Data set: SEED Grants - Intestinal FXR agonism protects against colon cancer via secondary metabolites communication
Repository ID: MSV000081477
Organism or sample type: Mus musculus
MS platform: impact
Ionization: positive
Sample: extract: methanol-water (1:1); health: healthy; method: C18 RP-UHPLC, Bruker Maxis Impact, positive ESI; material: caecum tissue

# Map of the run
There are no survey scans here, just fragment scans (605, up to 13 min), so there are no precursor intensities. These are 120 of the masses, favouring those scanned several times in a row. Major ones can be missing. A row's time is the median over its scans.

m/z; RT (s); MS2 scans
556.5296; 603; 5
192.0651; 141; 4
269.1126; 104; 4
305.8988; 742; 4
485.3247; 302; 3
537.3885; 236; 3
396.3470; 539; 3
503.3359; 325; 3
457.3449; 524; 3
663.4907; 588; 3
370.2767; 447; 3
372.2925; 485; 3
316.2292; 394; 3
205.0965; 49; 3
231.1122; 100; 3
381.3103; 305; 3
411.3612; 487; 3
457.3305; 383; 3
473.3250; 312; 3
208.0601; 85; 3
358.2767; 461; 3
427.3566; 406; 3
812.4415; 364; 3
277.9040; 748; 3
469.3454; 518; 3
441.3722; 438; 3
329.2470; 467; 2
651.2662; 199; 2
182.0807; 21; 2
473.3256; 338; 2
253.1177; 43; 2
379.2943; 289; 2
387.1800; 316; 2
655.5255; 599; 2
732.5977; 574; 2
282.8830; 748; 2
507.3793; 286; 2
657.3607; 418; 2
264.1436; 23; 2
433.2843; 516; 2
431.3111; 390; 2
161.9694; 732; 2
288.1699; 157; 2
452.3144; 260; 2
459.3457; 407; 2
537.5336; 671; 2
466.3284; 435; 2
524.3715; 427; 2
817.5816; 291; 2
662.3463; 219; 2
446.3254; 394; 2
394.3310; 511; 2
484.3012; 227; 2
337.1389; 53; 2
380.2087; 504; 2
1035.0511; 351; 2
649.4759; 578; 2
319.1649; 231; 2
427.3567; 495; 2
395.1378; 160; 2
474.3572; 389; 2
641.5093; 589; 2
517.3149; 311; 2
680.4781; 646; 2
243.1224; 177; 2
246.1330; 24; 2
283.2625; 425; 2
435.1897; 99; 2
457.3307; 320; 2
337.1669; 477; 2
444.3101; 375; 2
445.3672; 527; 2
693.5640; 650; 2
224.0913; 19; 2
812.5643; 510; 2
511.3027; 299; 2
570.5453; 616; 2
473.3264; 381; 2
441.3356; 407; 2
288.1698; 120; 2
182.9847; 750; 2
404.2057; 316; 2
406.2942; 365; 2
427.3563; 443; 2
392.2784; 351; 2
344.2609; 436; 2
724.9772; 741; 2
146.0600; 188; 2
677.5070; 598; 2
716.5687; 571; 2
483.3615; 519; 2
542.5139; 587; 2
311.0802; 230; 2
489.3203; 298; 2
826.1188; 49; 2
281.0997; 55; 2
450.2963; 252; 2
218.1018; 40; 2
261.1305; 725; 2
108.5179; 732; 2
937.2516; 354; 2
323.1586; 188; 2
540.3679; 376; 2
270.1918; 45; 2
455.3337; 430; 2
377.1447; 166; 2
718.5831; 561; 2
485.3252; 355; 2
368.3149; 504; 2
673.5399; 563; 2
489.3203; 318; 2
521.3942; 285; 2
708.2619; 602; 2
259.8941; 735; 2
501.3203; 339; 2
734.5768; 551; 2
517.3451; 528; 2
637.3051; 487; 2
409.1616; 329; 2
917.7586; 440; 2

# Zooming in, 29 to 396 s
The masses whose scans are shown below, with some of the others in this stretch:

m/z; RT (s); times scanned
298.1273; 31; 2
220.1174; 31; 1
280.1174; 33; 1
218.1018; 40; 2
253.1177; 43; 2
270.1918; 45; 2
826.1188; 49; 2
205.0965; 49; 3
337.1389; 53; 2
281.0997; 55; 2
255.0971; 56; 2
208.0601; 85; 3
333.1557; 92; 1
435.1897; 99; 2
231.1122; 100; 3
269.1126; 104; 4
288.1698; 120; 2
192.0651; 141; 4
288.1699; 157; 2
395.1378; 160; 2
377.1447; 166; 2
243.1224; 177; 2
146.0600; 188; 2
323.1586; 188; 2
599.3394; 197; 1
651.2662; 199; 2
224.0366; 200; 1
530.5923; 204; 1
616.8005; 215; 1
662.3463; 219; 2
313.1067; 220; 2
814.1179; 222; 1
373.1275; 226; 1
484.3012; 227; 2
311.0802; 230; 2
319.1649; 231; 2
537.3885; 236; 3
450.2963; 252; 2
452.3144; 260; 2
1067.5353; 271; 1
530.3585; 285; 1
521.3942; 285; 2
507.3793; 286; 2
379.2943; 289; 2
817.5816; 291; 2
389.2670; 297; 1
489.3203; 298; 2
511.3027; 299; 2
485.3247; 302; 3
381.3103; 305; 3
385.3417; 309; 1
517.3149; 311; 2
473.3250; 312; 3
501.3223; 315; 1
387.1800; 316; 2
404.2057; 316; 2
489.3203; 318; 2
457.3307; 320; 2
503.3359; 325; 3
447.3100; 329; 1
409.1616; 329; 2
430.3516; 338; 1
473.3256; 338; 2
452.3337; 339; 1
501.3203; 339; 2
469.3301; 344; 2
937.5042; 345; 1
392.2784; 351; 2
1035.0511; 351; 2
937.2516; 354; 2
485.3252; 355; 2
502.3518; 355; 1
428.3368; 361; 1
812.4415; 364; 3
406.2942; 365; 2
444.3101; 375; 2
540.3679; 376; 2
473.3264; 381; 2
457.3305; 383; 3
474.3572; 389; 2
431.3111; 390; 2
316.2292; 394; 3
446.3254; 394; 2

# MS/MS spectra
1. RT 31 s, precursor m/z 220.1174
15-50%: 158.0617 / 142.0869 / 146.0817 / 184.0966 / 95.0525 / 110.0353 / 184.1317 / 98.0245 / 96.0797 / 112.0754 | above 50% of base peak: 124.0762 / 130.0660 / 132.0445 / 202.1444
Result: Ion formula C9H18NO5+; adduct and structure open.
Structure candidates for C9H17NO5 [M+H]+, most likely first:
  pantothenic acid, CC(C)(CO)C(O)C(=O)NCCC(=O)O: 38%
  CC(=O)NC1C(C)OC(CO)C(O)C1O: 4%
  N-[2,3,4-trihydroxy-5-(hydroxymethyl)cyclohexyl]acetamide, CC(=O)NC1CC(CO)C(O)C(O)C1O: 4%
  CC(=O)OC1C(CO)NC(C)C(O)C1O (in silico): 3%
  none of these: 51%
Peak formulas, by exact mass:
  184.0966: C9H14NO3+ (loss of 2 H2O)
  146.0817: C6H12NO3+ (loss of C3H6O2)
  142.0869: C7H12NO2+ (loss of C2H6O3)
  132.0445: C8H6NO+
  124.0762: C7H10NO+
  112.0754: C6H10NO+ (loss of C3H8O4)
  110.0353: C6H6O2+•
  96.0797: C6H10N+ (loss of C3H8O5)

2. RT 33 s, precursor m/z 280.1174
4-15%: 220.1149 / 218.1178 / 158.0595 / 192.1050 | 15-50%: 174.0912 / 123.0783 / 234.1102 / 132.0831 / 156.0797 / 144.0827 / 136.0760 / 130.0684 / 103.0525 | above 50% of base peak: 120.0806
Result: Ion formula C14H18NO5+; adduct and structure open.
Peak formulas, by exact mass:
  218.1178: C13H16NO2+ (loss of CH2O3)
  174.0912: C11H12NO+ (loss of C3H6O4)
  158.0595: C10H8NO+ (loss of C4H10O4)
  156.0797: C11H10N+ (loss of C3H8O5)
  136.0760: C8H10NO+ (loss of C6H8O4)
  120.0806: C8H10N+ (loss of C6H8O5)

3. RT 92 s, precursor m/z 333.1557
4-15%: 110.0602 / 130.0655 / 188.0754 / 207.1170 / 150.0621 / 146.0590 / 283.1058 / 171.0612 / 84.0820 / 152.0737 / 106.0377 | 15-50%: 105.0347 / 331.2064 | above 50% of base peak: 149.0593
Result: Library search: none. Formula: undetermined. By mass alone: 130.0655 C9H8N+, 110.0602 C6H8NO+.

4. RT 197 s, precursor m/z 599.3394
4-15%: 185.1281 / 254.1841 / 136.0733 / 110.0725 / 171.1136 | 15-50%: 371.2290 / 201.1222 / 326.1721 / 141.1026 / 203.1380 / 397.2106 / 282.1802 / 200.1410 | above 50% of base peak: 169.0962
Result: C27H47N6O9+; most likely C27H46N6O9 as [M+H]+. No structure assigned. Likely class: Polypeptides.
Peak formulas, by exact mass:
  371.2290: C17H31N4O5+
  282.1802: C14H24N3O3+
  254.1841: C11H22N6O+•
  203.1380: C9H19N2O3+
  201.1222: C9H17N2O3+
  185.1281: C9H17N2O2+
  169.0962: C8H13N2O2+
  141.1026: C7H13N2O+

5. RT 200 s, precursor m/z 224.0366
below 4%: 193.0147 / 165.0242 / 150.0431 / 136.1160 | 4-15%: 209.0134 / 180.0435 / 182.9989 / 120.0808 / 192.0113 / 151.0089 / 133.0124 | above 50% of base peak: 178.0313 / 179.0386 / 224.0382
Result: C10H10NO3S+; most likely C10H9NO3S as [M+H]+. No structure assigned.
Peak formulas, by exact mass:
  224.0382: C10H10NO3S+ (precursor)
  209.0134: C9H7NO3S+•
  192.0113: C9H6NO2S+ (loss of CH4O)
  182.9989: C7H5NO3S+•
  178.0313: C9H8NOS+ (loss of CH2O2)
  120.0808: C8H10N+ (loss of C2O3S)

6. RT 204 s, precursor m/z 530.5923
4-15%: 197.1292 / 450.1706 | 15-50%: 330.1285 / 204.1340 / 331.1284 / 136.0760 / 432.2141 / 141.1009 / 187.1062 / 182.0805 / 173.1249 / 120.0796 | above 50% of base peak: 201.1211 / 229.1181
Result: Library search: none. Formula: undetermined. By mass alone: 136.0760 C8H10NO+. Commonly read as 136.0760 (tyrosine immonium), though other structures fit.

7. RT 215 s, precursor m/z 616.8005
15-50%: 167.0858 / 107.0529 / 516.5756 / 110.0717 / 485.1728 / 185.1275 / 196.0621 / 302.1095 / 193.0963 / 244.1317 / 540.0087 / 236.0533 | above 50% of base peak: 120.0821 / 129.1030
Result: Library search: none. Formula: undetermined. By mass alone: 167.0858 C13H11+.

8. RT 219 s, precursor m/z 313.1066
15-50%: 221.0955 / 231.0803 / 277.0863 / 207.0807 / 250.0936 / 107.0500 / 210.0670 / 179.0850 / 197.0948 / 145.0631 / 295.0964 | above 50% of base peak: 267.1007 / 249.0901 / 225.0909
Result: C18H17O5+; most likely C18H16O5 as [M+H]+. No structure assigned.
Peak formulas, by exact mass:
  295.0964: C18H15O4+ (loss of H2O)
  277.0863: C18H13O3+ (loss of 2 H2O)
  267.1007: C17H15O3+ (loss of CH2O2)
  249.0901: C17H13O2+ (loss of CH2O2 + H2O)
  231.0803: C17H11O+
  225.0909: C15H13O2+ (loss of C3H4O3)
  221.0955: C16H13O+ (loss of C2H4O4)
  210.0670: C14H10O2+•
  207.0807: C15H11O+ (loss of C3H6O4)
  197.0948: C14H13O+ (loss of C4H4O4)
  179.0850: C14H11+ (loss of C4H6O5)

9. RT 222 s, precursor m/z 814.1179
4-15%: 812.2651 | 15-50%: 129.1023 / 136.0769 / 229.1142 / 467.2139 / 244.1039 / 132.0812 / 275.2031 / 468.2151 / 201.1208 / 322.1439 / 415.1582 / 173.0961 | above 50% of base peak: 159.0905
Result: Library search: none. Formula: undetermined. By mass alone: 132.0812 C9H10N+, 129.1023 C6H13N2O+.

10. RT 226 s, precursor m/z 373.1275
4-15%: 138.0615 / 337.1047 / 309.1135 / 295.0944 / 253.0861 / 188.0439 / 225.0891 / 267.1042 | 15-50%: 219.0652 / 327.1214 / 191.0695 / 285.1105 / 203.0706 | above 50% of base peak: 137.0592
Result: C20H21O7+; most likely C20H20O7 as [M+H]+. No structure assigned.
Peak formulas, by exact mass:
  327.1214: C19H19O5+ (loss of CH2O2)
  285.1105: C17H17O4+ (loss of C3H4O3)
  253.0861: C16H13O3+ (loss of C4H8O4)
  219.0652: C12H11O4+ (loss of C8H10O3)
  203.0706: C12H11O3+ (loss of C8H10O4)
  191.0695: C11H11O3+ (loss of C9H10O4)
  137.0592: C8H9O2+

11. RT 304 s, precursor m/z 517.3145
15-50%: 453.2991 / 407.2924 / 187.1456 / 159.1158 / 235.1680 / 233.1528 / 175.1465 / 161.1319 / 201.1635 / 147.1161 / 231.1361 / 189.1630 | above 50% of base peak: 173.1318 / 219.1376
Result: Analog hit: ilexgeninA | CC1CCC2(C(=O)O)CCC3(C)C(=CCC4C5(C)CCC(O)C(C)(C(=O)O)C5CCC43C)C2C1(C)O | [M+H]+ | delta +13.9793 | +O -H2. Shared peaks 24, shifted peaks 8. That gives C30H44O7 ([M+H]+). The scaffold is a hypothesis.
Peak formulas, by exact mass:
  453.2991: C29H41O4+ (loss of CH2O2 + H2O)
  407.2924: C28H39O2+ (loss of C2H6O5)
  233.1528: C15H21O2+
  219.1376: C14H19O2+
  201.1635: C15H21+
  189.1630: C14H21+
  173.1318: C13H17+
  161.1319: C12H17+
  159.1158: C12H15+
  147.1161: C11H15+

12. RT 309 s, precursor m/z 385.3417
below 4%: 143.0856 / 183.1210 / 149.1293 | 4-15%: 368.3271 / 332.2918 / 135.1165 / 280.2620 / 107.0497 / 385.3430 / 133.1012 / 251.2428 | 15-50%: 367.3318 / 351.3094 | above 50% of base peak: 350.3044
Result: Ion formula C22H45N2O3+; adduct and structure open.
Peak formulas, by exact mass:
  367.3318: C22H43N2O2+ (loss of H2O)
  350.3044: C22H40NO2+ (loss of H2O + NH3)
  280.2620: C18H34NO+ (loss of C4H11NO2)
  135.1165: C10H15+
  133.1012: C10H13+
  107.0497: C7H7O+

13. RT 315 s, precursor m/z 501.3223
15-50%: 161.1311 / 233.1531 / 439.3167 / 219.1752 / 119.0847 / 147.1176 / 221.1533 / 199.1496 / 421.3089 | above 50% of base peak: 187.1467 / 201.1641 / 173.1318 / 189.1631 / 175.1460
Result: Ion formula C30H45O6+; adduct and structure open.
Peak formulas, by exact mass:
  421.3089: C29H41O2+ (loss of CH4O4)
  233.1531: C15H21O2+
  221.1533: C14H21O2+
  201.1641: C15H21+
  189.1631: C14H21+
  173.1318: C13H17+
  119.0847: C9H11+

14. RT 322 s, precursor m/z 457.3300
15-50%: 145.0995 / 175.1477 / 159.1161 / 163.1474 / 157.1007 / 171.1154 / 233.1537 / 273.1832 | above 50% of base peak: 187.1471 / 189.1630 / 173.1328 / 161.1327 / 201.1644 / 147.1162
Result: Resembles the [M+H]+ spectrum of Platanic acid (CC(=O)C1CCC2(C(=O)O)CCC3(C)C(CCC4C5(C)CCC(O)C(C)(C)C5CCC43C)C12, m/z 459.3469); the precursor differs by -H2. (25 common, 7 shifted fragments) That gives C29H44O4 ([M+H]+). The scaffold is a hypothesis.
Peak formulas, by exact mass:
  233.1537: C15H21O2+
  189.1630: C14H21+
  187.1471: C14H19+
  175.1477: C13H19+
  173.1328: C13H17+
  163.1474: C12H19+
  161.1327: C12H17+
  159.1161: C12H15+
  157.1007: C12H13+
  147.1162: C11H15+

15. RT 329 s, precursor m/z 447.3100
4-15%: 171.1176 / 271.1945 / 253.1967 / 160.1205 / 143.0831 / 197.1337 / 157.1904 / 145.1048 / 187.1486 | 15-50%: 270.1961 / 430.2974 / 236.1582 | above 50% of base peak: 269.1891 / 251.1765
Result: Ion formula C27H43O5+; adduct and structure open.

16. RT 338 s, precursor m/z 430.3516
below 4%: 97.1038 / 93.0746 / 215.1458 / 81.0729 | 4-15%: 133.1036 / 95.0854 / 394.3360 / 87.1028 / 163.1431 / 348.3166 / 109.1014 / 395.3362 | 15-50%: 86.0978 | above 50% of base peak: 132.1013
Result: Ion formula probably C24H48NO5+.
Peak formulas, by exact mass:
  132.1013: C6H14NO2+
  109.1014: C8H13+
  95.0854: C7H11+

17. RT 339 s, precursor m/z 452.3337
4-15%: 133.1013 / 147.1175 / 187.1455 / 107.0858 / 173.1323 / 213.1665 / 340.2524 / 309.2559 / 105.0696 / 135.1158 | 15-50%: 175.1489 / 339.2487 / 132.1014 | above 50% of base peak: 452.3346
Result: Ion formula probably C24H47NNaO5+. This ion alone may not settle the call.
Peak formulas, by exact mass:
  452.3346: C24H47NNaO5+ (precursor)
  339.2487: C18H36NaO4+ (loss of C6H11NO)
  173.1323: C13H17+
  147.1175: C11H15+
  135.1158: C10H15+
  133.1013: C10H13+
  132.1014: C6H14NO2+
  107.0858: C8H11+
  105.0696: C8H9+

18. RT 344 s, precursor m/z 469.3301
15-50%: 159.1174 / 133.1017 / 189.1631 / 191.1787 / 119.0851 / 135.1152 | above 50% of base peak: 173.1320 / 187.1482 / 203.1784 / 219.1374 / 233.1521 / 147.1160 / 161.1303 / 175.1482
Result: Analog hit: 3-Hydroxy-11-ursen-28,13-olide | CC1CCC23CCC4(C)C5(C)CCC6C(C)(C)C(O)CCC6(C)C5C=CC4(OC2=O)C3C1C | [M+H-H2O]+ | delta +31.9898 | +O2. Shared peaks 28, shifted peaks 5. Ion formula C30H45O4+. The formula is firmer than the structure.
Peak formulas, by exact mass:
  233.1521: C15H21O2+
  219.1374: C14H19O2+
  203.1784: C15H23+
  191.1787: C14H23+
  189.1631: C14H21+
  187.1482: C14H19+
  175.1482: C13H19+
  173.1320: C13H17+
  159.1174: C12H15+
  147.1160: C11H15+
  133.1017: C10H13+
  119.0851: C9H11+

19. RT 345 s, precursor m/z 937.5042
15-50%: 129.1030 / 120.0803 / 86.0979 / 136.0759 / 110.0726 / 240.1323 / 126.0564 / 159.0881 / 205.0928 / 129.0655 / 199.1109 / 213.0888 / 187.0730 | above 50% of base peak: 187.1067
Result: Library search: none. Formula: undetermined. By mass alone: 136.0759 C8H10NO+, 129.0655 C5H9N2O2+, 120.0803 C8H10N+. Commonly read as 136.0759 (tyrosine immonium), 120.0803 (phenylalanine immonium), though other structures fit.

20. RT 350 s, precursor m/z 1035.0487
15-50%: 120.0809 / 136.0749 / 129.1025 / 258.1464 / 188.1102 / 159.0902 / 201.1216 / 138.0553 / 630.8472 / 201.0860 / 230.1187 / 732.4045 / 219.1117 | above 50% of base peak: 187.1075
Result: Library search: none. Formula: undetermined. By mass alone: 138.0553 C7H8NO2+, 129.1025 C6H13N2O+, 120.0809 C8H10N+. Commonly read as 120.0809 (phenylalanine immonium), though other structures fit.

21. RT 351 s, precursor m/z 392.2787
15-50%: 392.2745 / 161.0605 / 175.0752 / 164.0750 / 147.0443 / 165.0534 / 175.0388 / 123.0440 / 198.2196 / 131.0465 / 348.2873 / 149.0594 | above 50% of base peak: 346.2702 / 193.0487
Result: Ion formula probably C23H38NO4+. A better scan would help confirm this.

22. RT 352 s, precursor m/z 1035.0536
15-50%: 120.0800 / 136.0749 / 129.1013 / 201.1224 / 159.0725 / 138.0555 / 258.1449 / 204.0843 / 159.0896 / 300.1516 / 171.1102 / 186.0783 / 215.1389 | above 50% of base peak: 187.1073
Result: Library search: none. Formula: undetermined. By mass alone: 120.0800 C8H10N+. Commonly read as 120.0800 (phenylalanine immonium), though other structures fit.

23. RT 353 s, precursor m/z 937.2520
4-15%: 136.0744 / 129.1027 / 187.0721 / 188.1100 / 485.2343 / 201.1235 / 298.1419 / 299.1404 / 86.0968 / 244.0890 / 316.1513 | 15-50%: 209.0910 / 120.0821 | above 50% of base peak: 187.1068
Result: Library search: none. Formula: undetermined. By mass alone: 129.1027 C6H13N2O+, 86.0968 C5H12N+.

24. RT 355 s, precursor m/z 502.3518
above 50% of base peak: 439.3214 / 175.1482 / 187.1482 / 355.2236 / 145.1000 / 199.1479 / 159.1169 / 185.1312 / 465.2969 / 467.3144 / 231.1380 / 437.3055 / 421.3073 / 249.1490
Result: C30H48NO5+; most likely C30H44O5 as [M+NH4]+. No structure assigned.
Peak formulas, by exact mass:
  467.3144: C30H43O4+ (loss of H2O + NH3)
  439.3214: C29H43O3+ (loss of CH5NO2)
  437.3055: C29H41O3+
  249.1490: C15H21O3+
  231.1380: C15H19O2+
  199.1479: C15H19+
  187.1482: C14H19+
  185.1312: C14H17+
  175.1482: C13H19+
  159.1169: C12H15+
  145.1000: C11H13+

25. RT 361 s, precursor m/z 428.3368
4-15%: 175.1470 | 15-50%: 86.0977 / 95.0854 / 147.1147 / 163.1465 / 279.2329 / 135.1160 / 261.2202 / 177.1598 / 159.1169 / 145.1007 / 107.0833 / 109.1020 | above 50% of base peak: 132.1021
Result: Ion formula probably C24H46NO5+.

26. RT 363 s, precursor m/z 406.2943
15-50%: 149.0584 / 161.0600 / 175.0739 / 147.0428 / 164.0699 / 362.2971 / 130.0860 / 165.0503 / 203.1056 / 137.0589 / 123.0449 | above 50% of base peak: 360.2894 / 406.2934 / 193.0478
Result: Ion formula probably C24H40NO4+. A better scan would help confirm this.
Peak formulas, by exact mass:
  406.2934: C24H40NO4+ (precursor)
  360.2894: C23H38NO2+ (loss of CH2O2)
  203.1056: C13H15O2+
  164.0699: C9H10NO2+
  161.0600: C10H9O2+
  147.0428: C9H7O2+
  137.0589: C8H9O2+
  130.0860: C6H12NO2+

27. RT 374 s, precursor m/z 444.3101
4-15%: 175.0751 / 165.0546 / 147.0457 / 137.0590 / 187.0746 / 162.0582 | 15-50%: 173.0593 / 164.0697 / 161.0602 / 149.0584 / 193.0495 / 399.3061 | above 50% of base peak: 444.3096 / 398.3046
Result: C27H42NO4+; most likely C27H41NO4 as [M+H]+. No structure assigned.
Structure candidates for C27H41NO4 [M+H]+, most likely first:
  CCC=CCC=CCC=CCCCCCCCCNC(Cc1ccc(O)c(O)c1)C(=O)O (in silico): 19%
  none of these: 81%
Peak formulas, by exact mass:
  444.3096: C27H42NO4+ (precursor)
  398.3046: C26H40NO2+ (loss of CH2O2)
  193.0495: C10H9O4+
  187.0746: C12H11O2+
  175.0751: C11H11O2+
  173.0593: C11H9O2+
  165.0546: C9H9O3+
  164.0697: C9H10NO2+
  161.0602: C10H9O2+
  149.0584: C9H9O2+
  137.0590: C8H9O2+

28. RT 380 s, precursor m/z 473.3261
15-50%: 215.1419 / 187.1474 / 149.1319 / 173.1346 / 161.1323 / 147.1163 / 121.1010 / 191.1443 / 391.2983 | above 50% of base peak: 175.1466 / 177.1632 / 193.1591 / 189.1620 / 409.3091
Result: C29H45O5+; most likely C29H44O5 as [M+H]+. No structure assigned. Likely class: Prenol lipids.
Peak formulas, by exact mass:
  409.3091: C28H41O2+ (loss of CH2O2 + H2O)
  391.2983: C28H39O+
  215.1419: C15H19O+
  193.1591: C13H21O+
  187.1474: C14H19+
  177.1632: C13H21+
  161.1323: C12H17+
  149.1319: C11H17+
  147.1163: C11H15+
  121.1010: C9H13+

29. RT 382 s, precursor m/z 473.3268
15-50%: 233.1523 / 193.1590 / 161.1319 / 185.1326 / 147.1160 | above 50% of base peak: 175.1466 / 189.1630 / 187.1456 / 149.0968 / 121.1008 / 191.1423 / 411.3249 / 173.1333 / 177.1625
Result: Ion formula probably C29H45O5+.
Peak formulas, by exact mass:
  411.3249: C28H43O2+ (loss of CH2O3)
  233.1523: C15H21O2+
  193.1590: C13H21O+
  191.1423: C13H19O+
  189.1630: C14H21+
  185.1326: C14H17+
  177.1625: C13H21+
  161.1319: C12H17+
  149.0968: C10H13O+
  147.1160: C11H15+
  121.1008: C9H13+

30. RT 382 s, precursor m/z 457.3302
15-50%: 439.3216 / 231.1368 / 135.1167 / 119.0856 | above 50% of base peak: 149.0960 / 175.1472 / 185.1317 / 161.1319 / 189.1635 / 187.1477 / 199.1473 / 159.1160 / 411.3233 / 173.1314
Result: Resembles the [M+H]+ spectrum of Betulonic acid (C=C(C)C1CCC2(C(=O)O)CCC3(C)C(CCC4C5(C)CCC(=O)C(C)(C)C5CCC43C)C12, m/z 455.3520); the precursor differs by +O -CH2. 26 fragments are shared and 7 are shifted. Likely C29H44O4, observed as [M+H]+. The scaffold is a hypothesis.
Peak formulas, by exact mass:
  439.3216: C29H43O3+ (loss of H2O)
  411.3233: C28H43O2+ (loss of CH2O2)
  189.1635: C14H21+
  187.1477: C14H19+
  185.1317: C14H17+
  175.1472: C13H19+
  173.1314: C13H17+
  161.1319: C12H17+
  159.1160: C12H15+
  149.0960: C10H13O+
  135.1167: C10H15+
  119.0856: C9H11+

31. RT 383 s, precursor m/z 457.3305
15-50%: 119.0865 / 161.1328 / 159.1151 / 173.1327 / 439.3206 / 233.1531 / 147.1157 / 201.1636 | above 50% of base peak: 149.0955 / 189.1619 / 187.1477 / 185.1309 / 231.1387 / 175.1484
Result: C29H45O4+; most likely C29H44O4 as [M+H]+. No structure assigned.
Structure candidates for C29H44O4 [M+H]+, most likely first:
  30-Norhederagenin, C=C1CCC2(C(=O)O)CCC3(C)C(=CCC4C5(C)CCC(O)C(C)(CO)C5CCC43C)C2C1: 11%
  CC(C)=CCCC1=C2C(CC3(C)C2CC(O)C2C4(C)CCC(O)C(C)C4CCC23C)OC1=O: 4%
  none of these: 85%
Peak formulas, by exact mass:
  439.3206: C29H43O3+ (loss of H2O)
  233.1531: C15H21O2+
  201.1636: C15H21+
  187.1477: C14H19+
  175.1484: C13H19+
  173.1327: C13H17+
  161.1328: C12H17+
  149.0955: C10H13O+
  147.1157: C11H15+

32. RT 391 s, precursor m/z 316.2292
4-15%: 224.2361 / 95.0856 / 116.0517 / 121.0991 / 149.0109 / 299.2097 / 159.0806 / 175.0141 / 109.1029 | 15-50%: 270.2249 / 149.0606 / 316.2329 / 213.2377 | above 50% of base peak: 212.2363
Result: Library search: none. Candidate ion formulas, none certain: C17H34NO2S+ 0.09. By mass alone: 95.0856 C7H11+.

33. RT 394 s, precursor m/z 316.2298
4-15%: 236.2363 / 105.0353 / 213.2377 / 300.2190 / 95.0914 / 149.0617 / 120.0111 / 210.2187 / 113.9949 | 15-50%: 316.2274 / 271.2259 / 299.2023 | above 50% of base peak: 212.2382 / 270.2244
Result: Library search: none. Formula: undetermined. Precursor loses NH3 to 299.2023, CH2O2 to 270.2244.

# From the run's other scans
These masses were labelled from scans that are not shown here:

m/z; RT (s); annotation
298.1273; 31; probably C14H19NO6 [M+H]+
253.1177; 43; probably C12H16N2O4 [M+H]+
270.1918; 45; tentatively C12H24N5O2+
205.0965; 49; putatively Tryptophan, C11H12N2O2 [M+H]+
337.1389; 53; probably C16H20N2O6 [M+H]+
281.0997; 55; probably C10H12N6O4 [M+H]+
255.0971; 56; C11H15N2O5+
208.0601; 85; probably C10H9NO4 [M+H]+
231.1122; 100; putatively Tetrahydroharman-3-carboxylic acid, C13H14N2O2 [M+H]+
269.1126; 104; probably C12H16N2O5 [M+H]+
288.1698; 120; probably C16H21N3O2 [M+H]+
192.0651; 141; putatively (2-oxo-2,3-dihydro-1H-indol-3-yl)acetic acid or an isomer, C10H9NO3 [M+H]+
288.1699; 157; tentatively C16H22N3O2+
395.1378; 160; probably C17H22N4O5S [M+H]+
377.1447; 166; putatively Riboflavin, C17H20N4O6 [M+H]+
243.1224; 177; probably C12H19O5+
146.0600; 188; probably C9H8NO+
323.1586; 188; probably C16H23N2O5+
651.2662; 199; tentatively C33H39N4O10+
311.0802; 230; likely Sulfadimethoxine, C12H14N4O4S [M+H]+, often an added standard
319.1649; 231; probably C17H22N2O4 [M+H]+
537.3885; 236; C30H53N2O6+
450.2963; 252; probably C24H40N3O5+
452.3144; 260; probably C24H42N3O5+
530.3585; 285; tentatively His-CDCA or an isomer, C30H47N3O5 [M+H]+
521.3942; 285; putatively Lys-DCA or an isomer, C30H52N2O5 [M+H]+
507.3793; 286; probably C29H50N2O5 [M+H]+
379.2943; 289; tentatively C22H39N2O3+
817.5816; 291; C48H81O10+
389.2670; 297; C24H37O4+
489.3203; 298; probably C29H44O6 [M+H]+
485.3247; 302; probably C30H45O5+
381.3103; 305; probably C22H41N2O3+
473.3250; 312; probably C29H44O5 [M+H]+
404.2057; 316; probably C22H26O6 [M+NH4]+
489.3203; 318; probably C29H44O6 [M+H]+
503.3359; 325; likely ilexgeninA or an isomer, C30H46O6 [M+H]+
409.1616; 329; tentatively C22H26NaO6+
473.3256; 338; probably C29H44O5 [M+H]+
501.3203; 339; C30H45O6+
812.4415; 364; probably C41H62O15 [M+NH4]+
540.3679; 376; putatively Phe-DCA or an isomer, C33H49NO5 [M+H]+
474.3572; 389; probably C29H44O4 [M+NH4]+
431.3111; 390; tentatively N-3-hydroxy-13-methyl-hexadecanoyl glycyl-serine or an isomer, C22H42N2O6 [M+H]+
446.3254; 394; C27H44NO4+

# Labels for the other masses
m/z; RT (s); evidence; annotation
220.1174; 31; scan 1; C9H18NO5+
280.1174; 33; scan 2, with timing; probably [M+H-H2O]+ of the molecule that gives 298.1273 (C14H19NO6)
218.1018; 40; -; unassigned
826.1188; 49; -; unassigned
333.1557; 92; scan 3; unassigned
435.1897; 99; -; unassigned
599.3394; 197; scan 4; probably C27H46N6O9 [M+H]+
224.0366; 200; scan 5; probably C10H9NO3S [M+H]+
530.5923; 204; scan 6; unassigned
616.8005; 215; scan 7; unassigned
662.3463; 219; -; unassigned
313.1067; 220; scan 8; probably C18H16O5 [M+H]+
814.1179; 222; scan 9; unassigned
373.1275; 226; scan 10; probably C20H20O7 [M+H]+
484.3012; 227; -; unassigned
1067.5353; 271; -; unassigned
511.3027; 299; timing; probably [M+Na]+ of the molecule that gives 489.3203 (C29H44O6)
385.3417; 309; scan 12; C22H45N2O3+
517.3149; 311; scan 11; probably C30H44O7 [M+H]+
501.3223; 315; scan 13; C30H45O6+
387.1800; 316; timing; probably [M+H]+ of the molecule that gives 404.2057 (C22H26O6)
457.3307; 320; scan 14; probably C29H44O4 [M+H]+
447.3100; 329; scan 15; probably C27H43O5+
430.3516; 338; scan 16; tentatively C24H48NO5+
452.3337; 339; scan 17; tentatively C24H47NNaO5+
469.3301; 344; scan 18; C30H45O4+
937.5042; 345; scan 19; unassigned
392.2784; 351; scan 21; tentatively C23H38NO4+
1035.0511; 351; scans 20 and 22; unassigned
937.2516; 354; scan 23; unassigned
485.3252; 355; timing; probably [M+H]+ of the molecule that gives 502.3518 (C30H44O5)
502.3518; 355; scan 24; probably C30H44O5 [M+NH4]+
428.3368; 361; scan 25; tentatively C24H46NO5+
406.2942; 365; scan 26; tentatively C24H40NO4+
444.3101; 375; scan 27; probably C27H41NO4 [M+H]+
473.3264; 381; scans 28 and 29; probably C29H44O5 [M+H]+
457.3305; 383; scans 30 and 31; probably C29H44O4 [M+H]+
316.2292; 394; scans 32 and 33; unassigned

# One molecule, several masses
- At 31 s, 2 masses probably come from one molecule, C14H19NO6: 298.1273 [M+H]+ and 280.1174 [M+H-H2O]+.
- At 298 s, 2 masses probably come from one molecule, C29H44O6: 489.3203 [M+H]+ and 511.3027 [M+Na]+.
- At 316 s, 2 masses probably come from one molecule, C22H26O6: 404.2057 [M+NH4]+ and 387.1800 [M+H]+.
- At 355 s, 2 masses probably come from one molecule, C30H44O5: 502.3518 [M+NH4]+ and 485.3252 [M+H]+.